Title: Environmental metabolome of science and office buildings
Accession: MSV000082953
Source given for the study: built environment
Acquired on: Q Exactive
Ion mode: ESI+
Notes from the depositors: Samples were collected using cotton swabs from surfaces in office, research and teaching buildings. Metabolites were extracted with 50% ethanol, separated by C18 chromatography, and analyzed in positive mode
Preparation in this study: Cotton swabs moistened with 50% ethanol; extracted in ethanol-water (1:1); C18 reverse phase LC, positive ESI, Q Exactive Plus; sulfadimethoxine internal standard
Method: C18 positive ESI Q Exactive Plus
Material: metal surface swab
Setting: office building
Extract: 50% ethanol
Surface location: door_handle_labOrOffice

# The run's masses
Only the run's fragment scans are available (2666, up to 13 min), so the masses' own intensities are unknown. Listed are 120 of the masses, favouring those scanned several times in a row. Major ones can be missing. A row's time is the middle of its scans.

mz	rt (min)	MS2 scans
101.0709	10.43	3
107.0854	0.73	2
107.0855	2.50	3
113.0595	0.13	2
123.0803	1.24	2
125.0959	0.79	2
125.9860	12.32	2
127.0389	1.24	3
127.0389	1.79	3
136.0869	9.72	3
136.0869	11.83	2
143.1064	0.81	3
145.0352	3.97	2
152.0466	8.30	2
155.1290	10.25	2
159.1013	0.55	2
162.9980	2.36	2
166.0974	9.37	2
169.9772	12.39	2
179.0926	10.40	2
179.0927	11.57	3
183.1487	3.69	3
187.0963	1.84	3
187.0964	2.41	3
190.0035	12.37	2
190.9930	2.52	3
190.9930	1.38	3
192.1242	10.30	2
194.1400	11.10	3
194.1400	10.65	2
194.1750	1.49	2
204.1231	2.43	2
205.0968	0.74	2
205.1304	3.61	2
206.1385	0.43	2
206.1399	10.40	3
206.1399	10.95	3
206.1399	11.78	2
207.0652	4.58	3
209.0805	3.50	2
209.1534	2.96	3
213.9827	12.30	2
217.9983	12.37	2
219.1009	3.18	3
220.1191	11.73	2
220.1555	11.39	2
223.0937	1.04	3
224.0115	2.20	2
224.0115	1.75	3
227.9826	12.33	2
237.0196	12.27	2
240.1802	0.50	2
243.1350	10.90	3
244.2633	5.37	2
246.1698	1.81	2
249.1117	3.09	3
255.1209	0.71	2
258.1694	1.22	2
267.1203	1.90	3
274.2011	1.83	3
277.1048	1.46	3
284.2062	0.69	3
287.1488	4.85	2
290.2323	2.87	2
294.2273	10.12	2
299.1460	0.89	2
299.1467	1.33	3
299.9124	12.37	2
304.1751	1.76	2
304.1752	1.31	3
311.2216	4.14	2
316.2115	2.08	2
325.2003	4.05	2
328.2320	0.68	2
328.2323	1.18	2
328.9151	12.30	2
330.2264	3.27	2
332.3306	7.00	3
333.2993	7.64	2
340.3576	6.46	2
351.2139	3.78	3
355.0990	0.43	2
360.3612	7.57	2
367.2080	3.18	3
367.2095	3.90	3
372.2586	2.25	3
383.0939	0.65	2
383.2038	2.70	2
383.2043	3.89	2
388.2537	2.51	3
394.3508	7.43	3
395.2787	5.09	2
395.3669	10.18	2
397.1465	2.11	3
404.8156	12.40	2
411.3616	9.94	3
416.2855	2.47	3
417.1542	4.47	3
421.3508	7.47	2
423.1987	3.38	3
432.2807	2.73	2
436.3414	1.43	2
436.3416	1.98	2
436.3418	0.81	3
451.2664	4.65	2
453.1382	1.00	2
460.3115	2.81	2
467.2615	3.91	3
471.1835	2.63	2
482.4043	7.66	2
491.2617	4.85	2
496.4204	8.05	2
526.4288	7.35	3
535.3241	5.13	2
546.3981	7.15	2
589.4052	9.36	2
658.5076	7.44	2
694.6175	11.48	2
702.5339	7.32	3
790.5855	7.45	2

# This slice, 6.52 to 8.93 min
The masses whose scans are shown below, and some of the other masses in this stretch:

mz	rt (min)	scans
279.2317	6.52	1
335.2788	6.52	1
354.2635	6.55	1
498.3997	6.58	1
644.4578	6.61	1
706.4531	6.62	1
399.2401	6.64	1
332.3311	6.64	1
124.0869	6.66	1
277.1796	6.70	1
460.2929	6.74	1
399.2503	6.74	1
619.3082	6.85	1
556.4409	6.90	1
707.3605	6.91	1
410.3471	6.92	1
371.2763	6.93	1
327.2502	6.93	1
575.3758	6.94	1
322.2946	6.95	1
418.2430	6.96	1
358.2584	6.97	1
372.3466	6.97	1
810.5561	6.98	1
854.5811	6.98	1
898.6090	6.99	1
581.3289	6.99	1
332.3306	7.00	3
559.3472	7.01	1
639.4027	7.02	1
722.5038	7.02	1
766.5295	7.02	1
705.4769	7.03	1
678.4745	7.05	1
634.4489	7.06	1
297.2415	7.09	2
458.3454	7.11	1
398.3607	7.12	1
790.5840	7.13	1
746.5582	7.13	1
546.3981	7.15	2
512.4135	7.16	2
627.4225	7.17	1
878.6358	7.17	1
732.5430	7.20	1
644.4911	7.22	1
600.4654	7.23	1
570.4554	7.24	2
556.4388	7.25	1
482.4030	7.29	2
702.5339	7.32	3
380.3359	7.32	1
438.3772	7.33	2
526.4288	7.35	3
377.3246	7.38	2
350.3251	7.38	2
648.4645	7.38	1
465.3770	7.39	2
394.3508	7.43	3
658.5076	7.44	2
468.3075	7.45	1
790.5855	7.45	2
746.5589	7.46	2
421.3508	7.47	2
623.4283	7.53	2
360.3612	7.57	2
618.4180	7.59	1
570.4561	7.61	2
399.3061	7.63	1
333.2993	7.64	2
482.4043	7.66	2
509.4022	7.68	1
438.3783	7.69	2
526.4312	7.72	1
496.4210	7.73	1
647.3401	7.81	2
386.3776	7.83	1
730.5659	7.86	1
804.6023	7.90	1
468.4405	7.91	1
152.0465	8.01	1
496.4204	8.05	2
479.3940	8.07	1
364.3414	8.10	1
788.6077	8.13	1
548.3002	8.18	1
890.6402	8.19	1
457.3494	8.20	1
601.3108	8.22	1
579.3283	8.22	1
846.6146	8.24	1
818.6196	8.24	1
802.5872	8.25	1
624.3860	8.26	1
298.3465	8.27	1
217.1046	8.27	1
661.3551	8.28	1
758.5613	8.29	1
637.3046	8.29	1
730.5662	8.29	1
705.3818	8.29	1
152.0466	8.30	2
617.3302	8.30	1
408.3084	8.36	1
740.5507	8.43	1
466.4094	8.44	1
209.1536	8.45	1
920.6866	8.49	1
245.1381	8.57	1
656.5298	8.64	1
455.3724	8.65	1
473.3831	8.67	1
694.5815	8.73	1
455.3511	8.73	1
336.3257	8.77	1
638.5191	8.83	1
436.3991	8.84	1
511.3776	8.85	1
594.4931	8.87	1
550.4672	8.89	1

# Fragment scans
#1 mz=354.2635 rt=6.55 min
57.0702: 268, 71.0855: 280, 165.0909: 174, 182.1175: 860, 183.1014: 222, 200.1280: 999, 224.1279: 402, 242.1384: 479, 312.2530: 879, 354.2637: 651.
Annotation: Assigned product ions: 312.2530 C18H34NO3+, 200.1280 C10H18NO3+, 182.1175 C10H16NO2+. Ion formula C20H36NO4+; adduct and structure open.

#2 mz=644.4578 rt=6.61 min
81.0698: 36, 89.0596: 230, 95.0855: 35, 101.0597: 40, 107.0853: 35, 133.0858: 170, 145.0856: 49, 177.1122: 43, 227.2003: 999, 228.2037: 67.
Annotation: Likely formula C31H62O12 ([M+NH4]+, ion C31H66NO12+).
Chance of each structure for C31H62O12 [M+NH4]+: CCCCCCCCCCCC(=O)OCCOCCOCCOCCOCCOCCOCCOCCOCC(O)CO (21%); CCCCCCCCCCCC(=O)OCCOCCOCCOCCOCC(O)COCCOCCOCCOCCO (in silico) (6%); CCCCCCCCCCCC(=O)OCCOCC(O)COCCOCCOCCOCCOCCOCCOCCO (in silico) (5%); something else (68%)

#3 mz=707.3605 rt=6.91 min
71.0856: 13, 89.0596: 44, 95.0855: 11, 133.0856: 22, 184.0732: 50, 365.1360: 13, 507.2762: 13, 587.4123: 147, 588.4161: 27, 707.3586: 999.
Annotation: By mass alone: 133.0856 C6H13O3+, 95.0855 C7H11+, 89.0596 C4H9O2+, 71.0856 C5H11+. Possible markers: 89.0596 (polyethylene glycol unit).

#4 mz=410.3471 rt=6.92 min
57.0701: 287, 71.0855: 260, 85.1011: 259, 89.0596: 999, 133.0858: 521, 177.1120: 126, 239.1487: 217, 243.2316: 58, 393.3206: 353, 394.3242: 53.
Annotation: Tentatively 2-[2-[2-[2-(2-undecoxyethoxy)ethoxy]ethoxy]ethoxy]ethanol, CCCCCCCCCCCOCCOCCOCCOCCOCCO or a related isomer (C21H44O6, [M+NH4]+). Likely class: Organooxygen compounds.

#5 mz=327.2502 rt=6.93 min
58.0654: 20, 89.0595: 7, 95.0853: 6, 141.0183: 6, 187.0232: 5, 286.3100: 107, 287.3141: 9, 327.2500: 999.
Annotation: Ion formula C17H36NaO4+; adduct and structure open. This ion alone may not settle the call.

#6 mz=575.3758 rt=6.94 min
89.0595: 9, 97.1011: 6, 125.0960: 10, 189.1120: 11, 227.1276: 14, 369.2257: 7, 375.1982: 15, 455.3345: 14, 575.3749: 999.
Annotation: Likely formula C28H56O10 ([M+Na]+, ion C28H56NaO10+). A better scan would help confirm this.

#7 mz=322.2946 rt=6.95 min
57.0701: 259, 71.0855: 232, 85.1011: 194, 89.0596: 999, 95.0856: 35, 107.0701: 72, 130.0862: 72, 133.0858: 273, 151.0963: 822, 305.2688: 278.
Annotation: Assigned ions: 305.2688 C17H37O4+, 151.0963 C6H15O4+, 107.0701 C4H11O3+, 85.1011 C6H13+, 71.0855 C5H11+, 57.0701 C4H9+. [M+NH4]+ of C17H36O4; probably 2-[2-(2-undecoxyethoxy)ethoxy]ethanol, CCCCCCCCCCCOCCOCCOCCO or a near isomer. Likely class: Organooxygen compounds.

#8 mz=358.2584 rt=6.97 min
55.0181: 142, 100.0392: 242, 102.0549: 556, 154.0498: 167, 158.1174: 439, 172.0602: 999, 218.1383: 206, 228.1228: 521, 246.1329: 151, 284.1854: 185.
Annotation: Likely formula C19H35NO5 ([M+H]+, ion C19H36NO5+). Likely class: Carboxylic acids and derivatives.

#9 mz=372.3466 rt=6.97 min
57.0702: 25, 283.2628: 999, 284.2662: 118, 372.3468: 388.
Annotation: [M]+ of C22H46NO3; probably 2-hexadecanoyloxyethyl-(2-hydroxyethyl)-dimethylazanium, CCCCCCCCCCCCCCCC(=O)OCC[N+](C)(C)CCO or a near isomer.

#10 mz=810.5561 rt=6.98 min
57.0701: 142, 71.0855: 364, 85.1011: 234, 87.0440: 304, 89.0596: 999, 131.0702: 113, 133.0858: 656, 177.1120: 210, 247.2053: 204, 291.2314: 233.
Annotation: Tentatively CCCCCCCCCc1ccc(OCCOCCOCCOCCOCCOCCOCCOCCOCCOCCOCCOCCOCCO)cc1 or a related isomer (C41H76O14, [M+NH4]+).
Chance of each structure for C41H76O14 [M+NH4]+: CCCCCCCCCc1ccc(OCCOCCOCCOCCOCCOCCOCCOCCOCCOCCOCCOCCOCCO)cc1 (23%); CCCCCCC(C)(C)c1ccc(OCCOCCOCCOCCOCCOCCOCCOCCOCCOCCOCCOCCOCCO)cc1 (5%); CCC(C)CCC(CC)c1ccc(OCCOCCOCCOCCOCCOCCOCCOCCOCCOCCOCCOCCOCCO)cc1 (5%); CCCCCC(C)(CC)c1ccc(OCCOCCOCCOCCOCCOCCOCCOCCOCCOCCOCCOCCOCCO)cc1 (3%); something else (64%)

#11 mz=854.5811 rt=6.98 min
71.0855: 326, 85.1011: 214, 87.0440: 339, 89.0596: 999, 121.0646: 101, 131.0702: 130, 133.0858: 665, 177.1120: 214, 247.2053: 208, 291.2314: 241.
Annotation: Assigned ions: 133.0858 C6H13O3+, 89.0596 C4H9O2+, 87.0440 C4H7O2+. Tentatively CCCCCCCCCc1ccc(OCCOCCOCCOCCOCCOCCOCCOCCOCCOCCOCCOCCOCCOCCO)cc1 or a related isomer (C43H80O15, [M+NH4]+). Likely class: Phenol ethers.
Chance of each structure for C43H80O15 [M+NH4]+: CCCCCCCCCc1ccc(OCCOCCOCCOCCOCCOCCOCCOCCOCCOCCOCCOCCOCCOCCO)cc1 (33%); CCC(C)CCC(CC)c1ccc(OCCOCCOCCOCCOCCOCCOCCOCCOCCOCCOCCOCCOCCOCCO)cc1 (6%); CCCCCCC(C)(C)c1ccc(OCCOCCOCCOCCOCCOCCOCCOCCOCCOCCOCCOCCOCCOCCO)cc1 (4%); something else (57%)

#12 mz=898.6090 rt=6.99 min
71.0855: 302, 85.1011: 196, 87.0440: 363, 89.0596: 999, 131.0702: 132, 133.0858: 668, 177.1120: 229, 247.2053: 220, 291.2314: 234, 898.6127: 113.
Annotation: Tentatively CCCCCCCCCc1ccc(OCCOCCOCCOCCOCCOCCOCCOCCOCCOCCOCCOCCOCCOCCOCCO)cc1 or a related isomer (C45H84O16, [M+NH4]+).
Chance of each structure for C45H84O16 [M+NH4]+: CCCCCCCCCc1ccc(OCCOCCOCCOCCOCCOCCOCCOCCOCCOCCOCCOCCOCCOCCOCCO)cc1 (39%); CCC(C)CCC(CC)c1ccc(OCCOCCOCCOCCOCCOCCOCCOCCOCCOCCOCCOCCOCCOCCOCCO)cc1 (4%); something else (57%)

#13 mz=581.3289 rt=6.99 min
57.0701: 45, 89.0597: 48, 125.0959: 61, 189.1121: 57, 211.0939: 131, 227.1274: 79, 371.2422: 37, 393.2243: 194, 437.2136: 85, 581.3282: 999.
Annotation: Tentative composition C29H50NaO10+.

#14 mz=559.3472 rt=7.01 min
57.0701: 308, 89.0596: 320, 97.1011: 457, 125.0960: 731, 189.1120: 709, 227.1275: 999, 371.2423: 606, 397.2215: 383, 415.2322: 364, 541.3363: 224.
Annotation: Tentative composition C29H51O10+.

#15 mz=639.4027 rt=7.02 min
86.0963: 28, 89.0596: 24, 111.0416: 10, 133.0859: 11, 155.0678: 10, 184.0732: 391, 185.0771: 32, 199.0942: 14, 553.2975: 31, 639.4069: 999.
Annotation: By mass alone: 89.0596 C4H9O2+, 86.0963 C5H12N+.

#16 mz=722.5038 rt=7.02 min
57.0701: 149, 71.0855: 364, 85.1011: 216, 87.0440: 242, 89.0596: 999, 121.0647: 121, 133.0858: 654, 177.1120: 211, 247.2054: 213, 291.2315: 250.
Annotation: Tentatively CCCCCCCCCc1ccc(OCCOCCOCCOCCOCCOCCOCCOCCOCCOCCOCCO)cc1 or a related isomer (C37H68O12, [M+NH4]+). Likely class: Phenol ethers.
Chance of each structure for C37H68O12 [M+NH4]+: CCCCCCCCCc1ccc(OCCOCCOCCOCCOCCOCCOCCOCCOCCOCCOCCO)cc1 (37%); CCCCCCC(C)(C)c1ccc(OCCOCCOCCOCCOCCOCCOCCOCCOCCOCCOCCO)cc1 (11%); CCC(C)CCC(CC)c1ccc(OCCOCCOCCOCCOCCOCCOCCOCCOCCOCCOCCO)cc1 (6%); something else (46%)

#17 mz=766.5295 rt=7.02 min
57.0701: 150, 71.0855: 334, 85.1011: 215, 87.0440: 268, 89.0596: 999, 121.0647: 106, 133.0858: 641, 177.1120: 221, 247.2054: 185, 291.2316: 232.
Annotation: Tentatively CCCCCCCCCc1ccc(OCCOCCOCCOCCOCCOCCOCCOCCOCCOCCOCCOCCO)cc1 or a related isomer (C39H72O13, [M+NH4]+).
Chance of each structure for C39H72O13 [M+NH4]+: CCCCCCCCCc1ccc(OCCOCCOCCOCCOCCOCCOCCOCCOCCOCCOCCOCCO)cc1 (33%); CCCCCCC(C)(C)c1ccc(OCCOCCOCCOCCOCCOCCOCCOCCOCCOCCOCCOCCO)cc1 (4%); something else (63%)

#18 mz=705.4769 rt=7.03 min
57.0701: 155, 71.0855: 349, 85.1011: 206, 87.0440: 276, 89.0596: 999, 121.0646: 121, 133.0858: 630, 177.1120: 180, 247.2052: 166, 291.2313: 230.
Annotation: Appears at about the same time as scan 16, and together they fit one molecule, C37H68O12, as [M+NH4]+ there and [M+H]+ here. Tentatively CCCCCCCCCc1ccc(OCCOCCOCCOCCOCCOCCOCCOCCOCCOCCOCCO)cc1 or a related isomer (C37H68O12, [M+H]+). Likely class: Phenol ethers.
Chance of each structure for C37H68O12 [M+H]+: CCCCCCCCCc1ccc(OCCOCCOCCOCCOCCOCCOCCOCCOCCOCCOCCO)cc1 (30%); something else (70%)

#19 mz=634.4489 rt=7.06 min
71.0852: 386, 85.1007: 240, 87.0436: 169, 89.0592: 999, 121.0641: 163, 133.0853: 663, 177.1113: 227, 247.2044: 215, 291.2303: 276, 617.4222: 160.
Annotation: Neutral formula C33H60O10 ([M+NH4]+); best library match Nonoxynol-9, SMILES CCCCCCCCCc1ccc(OCCOCCOCCOCCOCCOCCOCCOCCOCCO)cc1. Belongs to Phenol ethers.

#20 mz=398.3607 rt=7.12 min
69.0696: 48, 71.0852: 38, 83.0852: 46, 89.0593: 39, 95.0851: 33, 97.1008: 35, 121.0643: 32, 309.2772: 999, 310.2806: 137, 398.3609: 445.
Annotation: Ion formula C24H48NO3+; adduct and structure open. Likely class: Fatty Acyls.
Chance of each structure for C24H48NO3 [M]+: CCCCCCCCC=CCCCCCCCC(=O)OCC[N+](C)(C)CCO (46%); something else (54%)

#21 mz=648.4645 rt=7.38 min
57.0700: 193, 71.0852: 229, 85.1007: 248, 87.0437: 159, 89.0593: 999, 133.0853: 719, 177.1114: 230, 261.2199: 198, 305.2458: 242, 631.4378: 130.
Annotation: Assigned product ions: 305.2458 C20H33O2+, 85.1007 C6H13+, 71.0852 C5H11+. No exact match. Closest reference: Nonoxynol-9, CCCCCCCCCc1ccc(OCCOCCOCCOCCOCCOCCOCCOCCOCCO)cc1 ([M+NH4]+ 634.4525), shifted by +14.0157 (+CH2). So [M+NH4]+ of C34H62O10. Reads as one more CH2 (methylated form or homolog). The link is tentative.

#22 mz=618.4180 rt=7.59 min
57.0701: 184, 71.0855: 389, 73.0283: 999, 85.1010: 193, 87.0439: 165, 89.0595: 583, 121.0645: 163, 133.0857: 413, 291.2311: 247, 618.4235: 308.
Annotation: Level 3: related to the [M+NH4]+ ion of Nonoxynol-9, CCCCCCCCCc1ccc(OCCOCCOCCOCCOCCOCCOCCOCCOCCO)cc1, with -CH4 (-16.0313 Da). So [M+NH4]+ of C32H56O10. The scaffold is a hypothesis.

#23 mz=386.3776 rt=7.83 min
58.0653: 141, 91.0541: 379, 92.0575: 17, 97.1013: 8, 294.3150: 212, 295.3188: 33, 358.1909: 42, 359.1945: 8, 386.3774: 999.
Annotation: Ion formula C27H48N+; adduct and structure open. Likely class: Benzene and substituted derivatives.

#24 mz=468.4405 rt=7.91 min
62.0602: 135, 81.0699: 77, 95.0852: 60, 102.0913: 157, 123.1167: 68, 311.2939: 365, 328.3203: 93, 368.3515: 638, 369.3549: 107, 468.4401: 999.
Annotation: Likely formula C29H57NO3 ([M+H]+, ion C29H58NO3+).
Chance of each structure for C29H57NO3 [M+H]+: CCCCCCCCCCCCCCCCCC(=O)OCCN1C(C)(C)CC(O)CC1(C)C (49%); something else (51%)

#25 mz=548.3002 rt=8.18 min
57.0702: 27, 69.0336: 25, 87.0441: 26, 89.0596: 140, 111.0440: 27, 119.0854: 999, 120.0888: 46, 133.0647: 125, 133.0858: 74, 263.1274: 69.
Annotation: Tentative formulas, best first: C33H42NO6+ 0.81. Under C33H42NO6+: assigned ions: 133.0647 C9H9O+, 119.0854 C9H11+.

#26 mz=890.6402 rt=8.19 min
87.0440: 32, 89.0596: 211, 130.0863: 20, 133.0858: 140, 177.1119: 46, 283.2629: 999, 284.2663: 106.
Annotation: [M+NH4]+ of C44H88O16; probably CCCCCCCCCCCCCCCC(=O)OCCOCCOCCOCCOCCOCCOCCOCCOCCOCCOCCOCCOCCOCCO or a near isomer.

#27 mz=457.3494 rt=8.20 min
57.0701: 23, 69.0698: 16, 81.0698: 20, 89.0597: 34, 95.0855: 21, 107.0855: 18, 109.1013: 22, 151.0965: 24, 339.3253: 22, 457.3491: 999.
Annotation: Likely formula C24H50O6 ([M+Na]+, ion C24H50NaO6+). This ion alone may not settle the call.

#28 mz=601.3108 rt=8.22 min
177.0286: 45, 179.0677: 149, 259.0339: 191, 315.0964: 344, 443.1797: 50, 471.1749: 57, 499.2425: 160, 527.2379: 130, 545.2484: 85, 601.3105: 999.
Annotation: Assigned product ions: 499.2425 C23H41NaO8P+, 315.0964 C12H21NaO6P+, 259.0339 C8H13NaO6P+, 179.0677 C8H12NaO3+. Likely formula C28H51O10P ([M+Na]+, ion C28H51NaO10P+).

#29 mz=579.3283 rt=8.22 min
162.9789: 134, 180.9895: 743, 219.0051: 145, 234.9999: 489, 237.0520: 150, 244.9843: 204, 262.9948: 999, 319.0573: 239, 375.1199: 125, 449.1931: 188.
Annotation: Appears at about the same time as scan 28, and together they fit one molecule, C28H51O10P, as [M+Na]+ there and [M+H]+ here. The ion is then C28H52O10P+.

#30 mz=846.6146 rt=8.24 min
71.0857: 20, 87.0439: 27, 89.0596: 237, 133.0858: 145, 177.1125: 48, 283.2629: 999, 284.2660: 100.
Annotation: [M+NH4]+ of C42H84O15; probably CCCCCCCCCCCCCCCC(=O)OCCOCCOCCOCCOCCOCCOCCOCCOCCOCCOCCOCCOCCO or a near isomer. Likely class: Fatty Acyls.

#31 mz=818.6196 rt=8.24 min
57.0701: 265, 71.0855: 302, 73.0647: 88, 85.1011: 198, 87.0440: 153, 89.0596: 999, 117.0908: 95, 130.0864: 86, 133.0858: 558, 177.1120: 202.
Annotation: Tentatively CCCCCCCCCCCCCCCOCCOCCOCCOCCOCCOCCOCCOCCOCCOCCOCCOCCOCCO or a related isomer (C41H84O14, [M+NH4]+). Likely class: Organooxygen compounds.

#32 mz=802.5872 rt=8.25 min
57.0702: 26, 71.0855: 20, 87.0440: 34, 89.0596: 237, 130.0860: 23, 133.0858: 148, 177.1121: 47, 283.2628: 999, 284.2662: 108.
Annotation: Fragments: 283.2628 C18H35O2+, 177.1121 C8H17O4+, 133.0858 C6H13O3+, 89.0596 C4H9O2+. [M+NH4]+ of C40H80O14; probably CCCCCCCCCCCCCCCC(=O)OCCOCCOCCOCCOCCOCCOCCOCCOCCOCCOCCOCCO or a near isomer. Likely class: Fatty Acyls.

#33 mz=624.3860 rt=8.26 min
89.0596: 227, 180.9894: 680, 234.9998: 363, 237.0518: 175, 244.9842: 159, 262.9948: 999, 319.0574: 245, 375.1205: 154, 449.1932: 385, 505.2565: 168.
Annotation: Fragment formulas: 262.9948 C8H8O8P+, 234.9998 C7H8O7P+, 180.9894 C4H6O6P+. Tentative composition C30H59NO10P+.

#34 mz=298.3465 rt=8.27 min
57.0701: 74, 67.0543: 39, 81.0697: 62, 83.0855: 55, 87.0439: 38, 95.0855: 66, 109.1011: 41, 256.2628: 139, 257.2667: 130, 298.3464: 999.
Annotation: Tentative composition C20H44N+. This spectrum alone may not be enough to confirm it.

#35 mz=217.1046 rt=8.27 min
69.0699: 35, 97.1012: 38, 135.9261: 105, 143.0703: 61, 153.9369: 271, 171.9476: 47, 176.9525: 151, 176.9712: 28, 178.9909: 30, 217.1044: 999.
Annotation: Assigned product ions: 143.0703 C7H11O3+, 97.1012 C7H13+, 69.0699 C5H9+. Tentative composition C8H18NaO5+.

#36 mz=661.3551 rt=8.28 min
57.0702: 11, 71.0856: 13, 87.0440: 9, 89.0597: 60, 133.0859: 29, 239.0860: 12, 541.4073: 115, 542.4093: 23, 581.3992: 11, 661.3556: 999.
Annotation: By mass alone: 133.0859 C6H13O3+, 89.0597 C4H9O2+, 87.0440 C4H7O2+, 71.0856 C5H11+, 57.0702 C4H9+. Possible markers: 133.0859 (polyethylene glycol unit), 89.0597 (polyethylene glycol unit).

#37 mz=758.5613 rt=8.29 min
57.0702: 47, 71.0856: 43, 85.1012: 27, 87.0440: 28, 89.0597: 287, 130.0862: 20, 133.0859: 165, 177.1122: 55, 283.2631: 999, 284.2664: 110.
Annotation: Tentatively CCCCCCCCCCCCCCCC(=O)OCCOCCOCCOCCOCCOCCOCCOCCOCCOCCOCCO or a related isomer (C38H76O13, [M+NH4]+).

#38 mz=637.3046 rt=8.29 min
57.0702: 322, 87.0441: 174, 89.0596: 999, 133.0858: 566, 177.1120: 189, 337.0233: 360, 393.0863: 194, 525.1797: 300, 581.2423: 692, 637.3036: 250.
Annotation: Tentative composition C33H51O8P2+. This ion alone may not settle the call.

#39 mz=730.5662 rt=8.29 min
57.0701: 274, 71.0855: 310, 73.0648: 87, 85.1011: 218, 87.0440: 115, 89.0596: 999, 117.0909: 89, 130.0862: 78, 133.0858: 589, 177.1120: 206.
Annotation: Tentative composition C37H80NO12+.
Chance of each structure for C37H76O12 [M+NH4]+: CCCCCCCCCCCCCCCOCCOCCOCCOCCOCCOCCOCCOCCOCCOCCOCCO (50%); something else (50%)

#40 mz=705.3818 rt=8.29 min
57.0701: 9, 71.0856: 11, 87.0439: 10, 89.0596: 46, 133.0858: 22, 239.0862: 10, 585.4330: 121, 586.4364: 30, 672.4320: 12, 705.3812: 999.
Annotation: By mass alone: 133.0858 C6H13O3+, 89.0596 C4H9O2+, 87.0439 C4H7O2+, 71.0856 C5H11+, 57.0701 C4H9+. Possible markers: 133.0858 (polyethylene glycol unit), 89.0596 (polyethylene glycol unit).

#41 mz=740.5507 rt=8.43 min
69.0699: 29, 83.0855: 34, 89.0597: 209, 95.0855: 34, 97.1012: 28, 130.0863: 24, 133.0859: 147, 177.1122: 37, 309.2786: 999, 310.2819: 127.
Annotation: Peaks explained: 309.2786 C20H37O2+, 133.0859 C6H13O3+, 89.0597 C4H9O2+. Likely formula C38H74O12 ([M+NH4]+, ion C38H78NO12+). Likely class: Fatty Acyls.
Chance of each structure for C38H74O12 [M+NH4]+: CCCCCCCCC=CCCCCCCCC(=O)OCCOCCOCCOCCOCCOCCOCCOCCOCCOCCO (in silico) (22%); something else (78%)

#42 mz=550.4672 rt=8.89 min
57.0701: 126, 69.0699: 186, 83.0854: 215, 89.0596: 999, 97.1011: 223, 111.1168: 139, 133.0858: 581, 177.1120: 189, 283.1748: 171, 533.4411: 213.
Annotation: Peaks explained: 533.4411 C30H61O7+, 283.1748 C12H27O7+, 111.1168 C8H15+, 97.1011 C7H13+, 83.0854 C6H11+, 69.0699 C5H9+. Ion formula C30H64NO7+; adduct and structure open. Likely class: Organooxygen compounds.

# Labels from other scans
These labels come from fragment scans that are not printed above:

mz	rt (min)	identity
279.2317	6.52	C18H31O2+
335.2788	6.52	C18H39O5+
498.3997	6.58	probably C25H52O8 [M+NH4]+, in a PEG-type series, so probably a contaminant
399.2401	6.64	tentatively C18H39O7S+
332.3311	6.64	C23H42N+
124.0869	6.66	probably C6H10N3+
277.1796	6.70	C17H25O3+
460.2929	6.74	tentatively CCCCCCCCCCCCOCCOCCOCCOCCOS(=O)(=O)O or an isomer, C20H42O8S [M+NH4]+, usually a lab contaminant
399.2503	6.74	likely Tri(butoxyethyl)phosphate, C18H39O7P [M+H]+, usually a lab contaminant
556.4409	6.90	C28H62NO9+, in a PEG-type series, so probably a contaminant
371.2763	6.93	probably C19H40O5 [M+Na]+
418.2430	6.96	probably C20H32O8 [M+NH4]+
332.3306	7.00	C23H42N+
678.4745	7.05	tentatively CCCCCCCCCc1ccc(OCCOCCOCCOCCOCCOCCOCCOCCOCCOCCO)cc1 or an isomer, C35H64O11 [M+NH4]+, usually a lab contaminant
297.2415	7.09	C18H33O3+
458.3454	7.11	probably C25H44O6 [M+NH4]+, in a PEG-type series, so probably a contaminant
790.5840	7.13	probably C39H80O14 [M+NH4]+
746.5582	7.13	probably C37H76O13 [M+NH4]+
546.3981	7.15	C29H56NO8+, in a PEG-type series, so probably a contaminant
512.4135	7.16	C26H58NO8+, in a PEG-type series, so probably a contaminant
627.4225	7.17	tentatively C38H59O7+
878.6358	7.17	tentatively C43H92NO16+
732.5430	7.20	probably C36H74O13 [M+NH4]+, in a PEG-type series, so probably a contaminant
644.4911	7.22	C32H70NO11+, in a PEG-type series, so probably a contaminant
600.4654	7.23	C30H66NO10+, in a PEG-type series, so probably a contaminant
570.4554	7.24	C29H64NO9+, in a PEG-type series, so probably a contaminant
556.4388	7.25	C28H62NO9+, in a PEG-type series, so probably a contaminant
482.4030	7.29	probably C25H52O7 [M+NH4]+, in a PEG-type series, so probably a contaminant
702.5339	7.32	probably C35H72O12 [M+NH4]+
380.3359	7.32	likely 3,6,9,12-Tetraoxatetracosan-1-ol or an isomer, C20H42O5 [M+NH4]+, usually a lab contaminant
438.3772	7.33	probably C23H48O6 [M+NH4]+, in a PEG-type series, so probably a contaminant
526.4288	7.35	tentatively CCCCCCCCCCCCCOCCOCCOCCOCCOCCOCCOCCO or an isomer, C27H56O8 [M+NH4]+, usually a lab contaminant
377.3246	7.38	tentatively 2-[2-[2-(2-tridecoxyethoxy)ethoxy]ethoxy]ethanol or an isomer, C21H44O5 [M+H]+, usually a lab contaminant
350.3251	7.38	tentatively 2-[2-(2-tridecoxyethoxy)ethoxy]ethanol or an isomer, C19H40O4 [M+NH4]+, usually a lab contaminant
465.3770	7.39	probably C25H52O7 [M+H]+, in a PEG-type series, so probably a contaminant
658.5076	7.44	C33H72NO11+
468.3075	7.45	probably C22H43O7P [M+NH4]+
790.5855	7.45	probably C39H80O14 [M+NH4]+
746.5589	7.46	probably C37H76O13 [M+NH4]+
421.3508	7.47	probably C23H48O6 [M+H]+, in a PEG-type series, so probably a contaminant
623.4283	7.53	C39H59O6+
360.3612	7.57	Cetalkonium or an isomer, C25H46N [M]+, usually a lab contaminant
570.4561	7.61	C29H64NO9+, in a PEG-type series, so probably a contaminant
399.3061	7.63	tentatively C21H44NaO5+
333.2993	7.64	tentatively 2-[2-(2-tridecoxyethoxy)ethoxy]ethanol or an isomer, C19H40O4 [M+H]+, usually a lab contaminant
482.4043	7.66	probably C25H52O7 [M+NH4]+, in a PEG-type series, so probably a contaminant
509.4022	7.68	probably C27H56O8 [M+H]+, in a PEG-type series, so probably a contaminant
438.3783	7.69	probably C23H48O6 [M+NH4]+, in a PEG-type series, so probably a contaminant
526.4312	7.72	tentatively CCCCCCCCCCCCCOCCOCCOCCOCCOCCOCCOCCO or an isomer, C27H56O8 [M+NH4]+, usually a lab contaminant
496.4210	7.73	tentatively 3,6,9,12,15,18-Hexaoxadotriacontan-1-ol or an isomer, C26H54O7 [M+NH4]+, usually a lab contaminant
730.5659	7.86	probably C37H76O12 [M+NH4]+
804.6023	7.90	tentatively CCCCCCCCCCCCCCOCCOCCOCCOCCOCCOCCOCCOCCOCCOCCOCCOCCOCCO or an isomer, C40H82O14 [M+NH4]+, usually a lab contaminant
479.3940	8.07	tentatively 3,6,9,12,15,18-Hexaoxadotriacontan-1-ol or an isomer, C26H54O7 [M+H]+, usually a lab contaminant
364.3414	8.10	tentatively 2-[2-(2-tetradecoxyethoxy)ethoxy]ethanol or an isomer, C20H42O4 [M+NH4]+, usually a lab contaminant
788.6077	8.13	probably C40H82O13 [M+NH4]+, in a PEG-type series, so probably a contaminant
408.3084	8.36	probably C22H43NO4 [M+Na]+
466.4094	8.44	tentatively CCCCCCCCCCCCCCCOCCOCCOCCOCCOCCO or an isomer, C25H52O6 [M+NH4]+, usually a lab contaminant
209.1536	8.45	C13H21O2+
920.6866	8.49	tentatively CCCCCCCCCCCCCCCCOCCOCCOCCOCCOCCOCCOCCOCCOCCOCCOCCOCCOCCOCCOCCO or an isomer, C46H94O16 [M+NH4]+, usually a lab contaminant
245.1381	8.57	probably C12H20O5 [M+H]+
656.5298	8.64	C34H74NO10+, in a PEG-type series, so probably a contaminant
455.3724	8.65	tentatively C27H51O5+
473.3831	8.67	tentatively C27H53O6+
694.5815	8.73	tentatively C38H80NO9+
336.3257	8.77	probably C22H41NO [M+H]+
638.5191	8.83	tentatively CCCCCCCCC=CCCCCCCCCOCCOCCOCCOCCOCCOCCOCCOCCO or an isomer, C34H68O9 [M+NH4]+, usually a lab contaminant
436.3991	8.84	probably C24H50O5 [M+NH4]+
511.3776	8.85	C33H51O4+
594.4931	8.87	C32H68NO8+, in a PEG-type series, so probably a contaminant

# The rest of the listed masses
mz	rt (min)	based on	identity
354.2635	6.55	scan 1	C20H36NO4+
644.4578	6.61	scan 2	probably C31H62O12 [M+NH4]+
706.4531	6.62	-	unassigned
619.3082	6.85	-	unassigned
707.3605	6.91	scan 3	unassigned
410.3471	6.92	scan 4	tentatively 2-[2-[2-[2-(2-undecoxyethoxy)ethoxy]ethoxy]ethoxy]ethanol or an isomer, C21H44O6 [M+NH4]+, usually a lab contaminant
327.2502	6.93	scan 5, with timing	probably [M+Na]+ of the molecule that gives 322.2946 (likely 2-[2-(2-undecoxyethoxy)ethoxy]ethanol or an isomer), usually a lab contaminant
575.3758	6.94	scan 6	probably C28H56O10 [M+Na]+
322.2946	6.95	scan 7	likely 2-[2-(2-undecoxyethoxy)ethoxy]ethanol or an isomer, C17H36O4 [M+NH4]+, usually a lab contaminant
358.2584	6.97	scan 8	probably C19H35NO5 [M+H]+
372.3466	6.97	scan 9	likely 2-hexadecanoyloxyethyl-(2-hydroxyethyl)-dimethylazanium or an isomer, C22H46NO3 [M]+
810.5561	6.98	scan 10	tentatively CCCCCCCCCc1ccc(OCCOCCOCCOCCOCCOCCOCCOCCOCCOCCOCCOCCOCCO)cc1 or an isomer, C41H76O14 [M+NH4]+, usually a lab contaminant
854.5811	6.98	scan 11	tentatively CCCCCCCCCc1ccc(OCCOCCOCCOCCOCCOCCOCCOCCOCCOCCOCCOCCOCCOCCO)cc1 or an isomer, C43H80O15 [M+NH4]+, usually a lab contaminant
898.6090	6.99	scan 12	tentatively CCCCCCCCCc1ccc(OCCOCCOCCOCCOCCOCCOCCOCCOCCOCCOCCOCCOCCOCCOCCO)cc1 or an isomer, C45H84O16 [M+NH4]+, usually a lab contaminant
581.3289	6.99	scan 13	tentatively C29H50NaO10+
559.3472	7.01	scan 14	tentatively C29H51O10+
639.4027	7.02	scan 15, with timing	probably [M+Na]+ of the molecule that gives 634.4489 (putatively Nonoxynol-9), usually a lab contaminant
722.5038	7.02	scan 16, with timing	probably [M+NH4]+ of the molecule that gives 705.4769 (C37H68O12), usually a lab contaminant
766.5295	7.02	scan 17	tentatively CCCCCCCCCc1ccc(OCCOCCOCCOCCOCCOCCOCCOCCOCCOCCOCCOCCO)cc1 or an isomer, C39H72O13 [M+NH4]+, usually a lab contaminant
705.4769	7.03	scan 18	tentatively CCCCCCCCCc1ccc(OCCOCCOCCOCCOCCOCCOCCOCCOCCOCCOCCO)cc1 or an isomer, C37H68O12 [M+H]+, usually a lab contaminant
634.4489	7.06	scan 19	putatively Nonoxynol-9, C33H60O10 [M+NH4]+, usually a lab contaminant
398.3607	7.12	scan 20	C24H48NO3+
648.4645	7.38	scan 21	probably C34H62O10 [M+NH4]+
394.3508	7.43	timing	probably [M+NH4]+ of the molecule that gives 377.3246 (C21H44O5), usually a lab contaminant
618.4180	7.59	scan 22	probably C32H56O10 [M+NH4]+
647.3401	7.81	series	probably an ethoxylated polymer, one of a series with steps of C2H4O
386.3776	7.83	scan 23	C27H48N+
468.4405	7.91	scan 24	probably C29H57NO3 [M+H]+
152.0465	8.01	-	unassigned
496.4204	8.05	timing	probably [M+NH4]+ of the molecule that gives 479.3940 (tentatively 3,6,9,12,15,18-Hexaoxadotriacontan-1-ol or an isomer), usually a lab contaminant
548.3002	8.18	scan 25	unassigned
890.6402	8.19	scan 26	likely CCCCCCCCCCCCCCCC(=O)OCCOCCOCCOCCOCCOCCOCCOCCOCCOCCOCCOCCOCCOCCO or an isomer, C44H88O16 [M+NH4]+, usually a lab contaminant
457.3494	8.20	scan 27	probably C24H50O6 [M+Na]+
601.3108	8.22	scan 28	probably C28H51O10P [M+Na]+
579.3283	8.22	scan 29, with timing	probably [M+H]+ of the molecule that gives 601.3108 (C28H51O10P)
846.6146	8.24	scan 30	likely CCCCCCCCCCCCCCCC(=O)OCCOCCOCCOCCOCCOCCOCCOCCOCCOCCOCCOCCOCCO or an isomer, C42H84O15 [M+NH4]+, usually a lab contaminant
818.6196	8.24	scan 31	tentatively CCCCCCCCCCCCCCCOCCOCCOCCOCCOCCOCCOCCOCCOCCOCCOCCOCCOCCO or an isomer, C41H84O14 [M+NH4]+, usually a lab contaminant
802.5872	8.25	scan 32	likely CCCCCCCCCCCCCCCC(=O)OCCOCCOCCOCCOCCOCCOCCOCCOCCOCCOCCOCCO or an isomer, C40H80O14 [M+NH4]+, usually a lab contaminant
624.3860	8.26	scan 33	tentatively C30H59NO10P+
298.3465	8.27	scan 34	tentatively C20H44N+
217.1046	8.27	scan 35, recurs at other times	tentatively C8H18NaO5+ (perhaps background, or a peak's tail)
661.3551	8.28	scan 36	unassigned
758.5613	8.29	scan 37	tentatively CCCCCCCCCCCCCCCC(=O)OCCOCCOCCOCCOCCOCCOCCOCCOCCOCCOCCO or an isomer, C38H76O13 [M+NH4]+, usually a lab contaminant
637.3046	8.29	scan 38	tentatively C33H51O8P2+
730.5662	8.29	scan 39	tentatively C37H80NO12+
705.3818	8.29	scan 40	unassigned
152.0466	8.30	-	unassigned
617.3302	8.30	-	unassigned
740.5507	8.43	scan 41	probably C38H74O12 [M+NH4]+
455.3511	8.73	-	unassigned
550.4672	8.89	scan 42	C30H64NO7+, in a PEG-type series, so probably a contaminant

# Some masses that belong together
- At 6.95 min, 2 masses probably come from one molecule, likely 2-[2-(2-undecoxyethoxy)ethoxy]ethanol or an isomer (C17H36O4), usually a lab contaminant: 322.2946 [M+NH4]+ and 327.2502 [M+Na]+.
- At 7.03 min, 2 masses probably come from one molecule, tentatively CCCCCCCCCc1ccc(OCCOCCOCCOCCOCCOCCOCCOCCOCCOCCOCCO)cc1 or an isomer (C37H68O12), usually a lab contaminant: 705.4769 [M+H]+ and 722.5038 [M+NH4]+.
- At 7.06 min, 2 masses probably come from one molecule, putatively Nonoxynol-9 (C33H60O10), usually a lab contaminant: 634.4489 [M+NH4]+ and 639.4027 [M+Na]+.
- At 7.38 min, 2 masses probably come from one molecule, tentatively 2-[2-[2-(2-tridecoxyethoxy)ethoxy]ethoxy]ethanol or an isomer (C21H44O5), usually a lab contaminant: 377.3246 [M+H]+ and 394.3508 [M+NH4]+.
- At 8.07 min, 2 masses probably come from one molecule, tentatively 3,6,9,12,15,18-Hexaoxadotriacontan-1-ol or an isomer (C26H54O7), usually a lab contaminant: 479.3940 [M+H]+ and 496.4204 [M+NH4]+.
- At 8.22 min, 2 masses probably come from one molecule, C28H51O10P: 601.3108 [M+Na]+ and 579.3283 [M+H]+.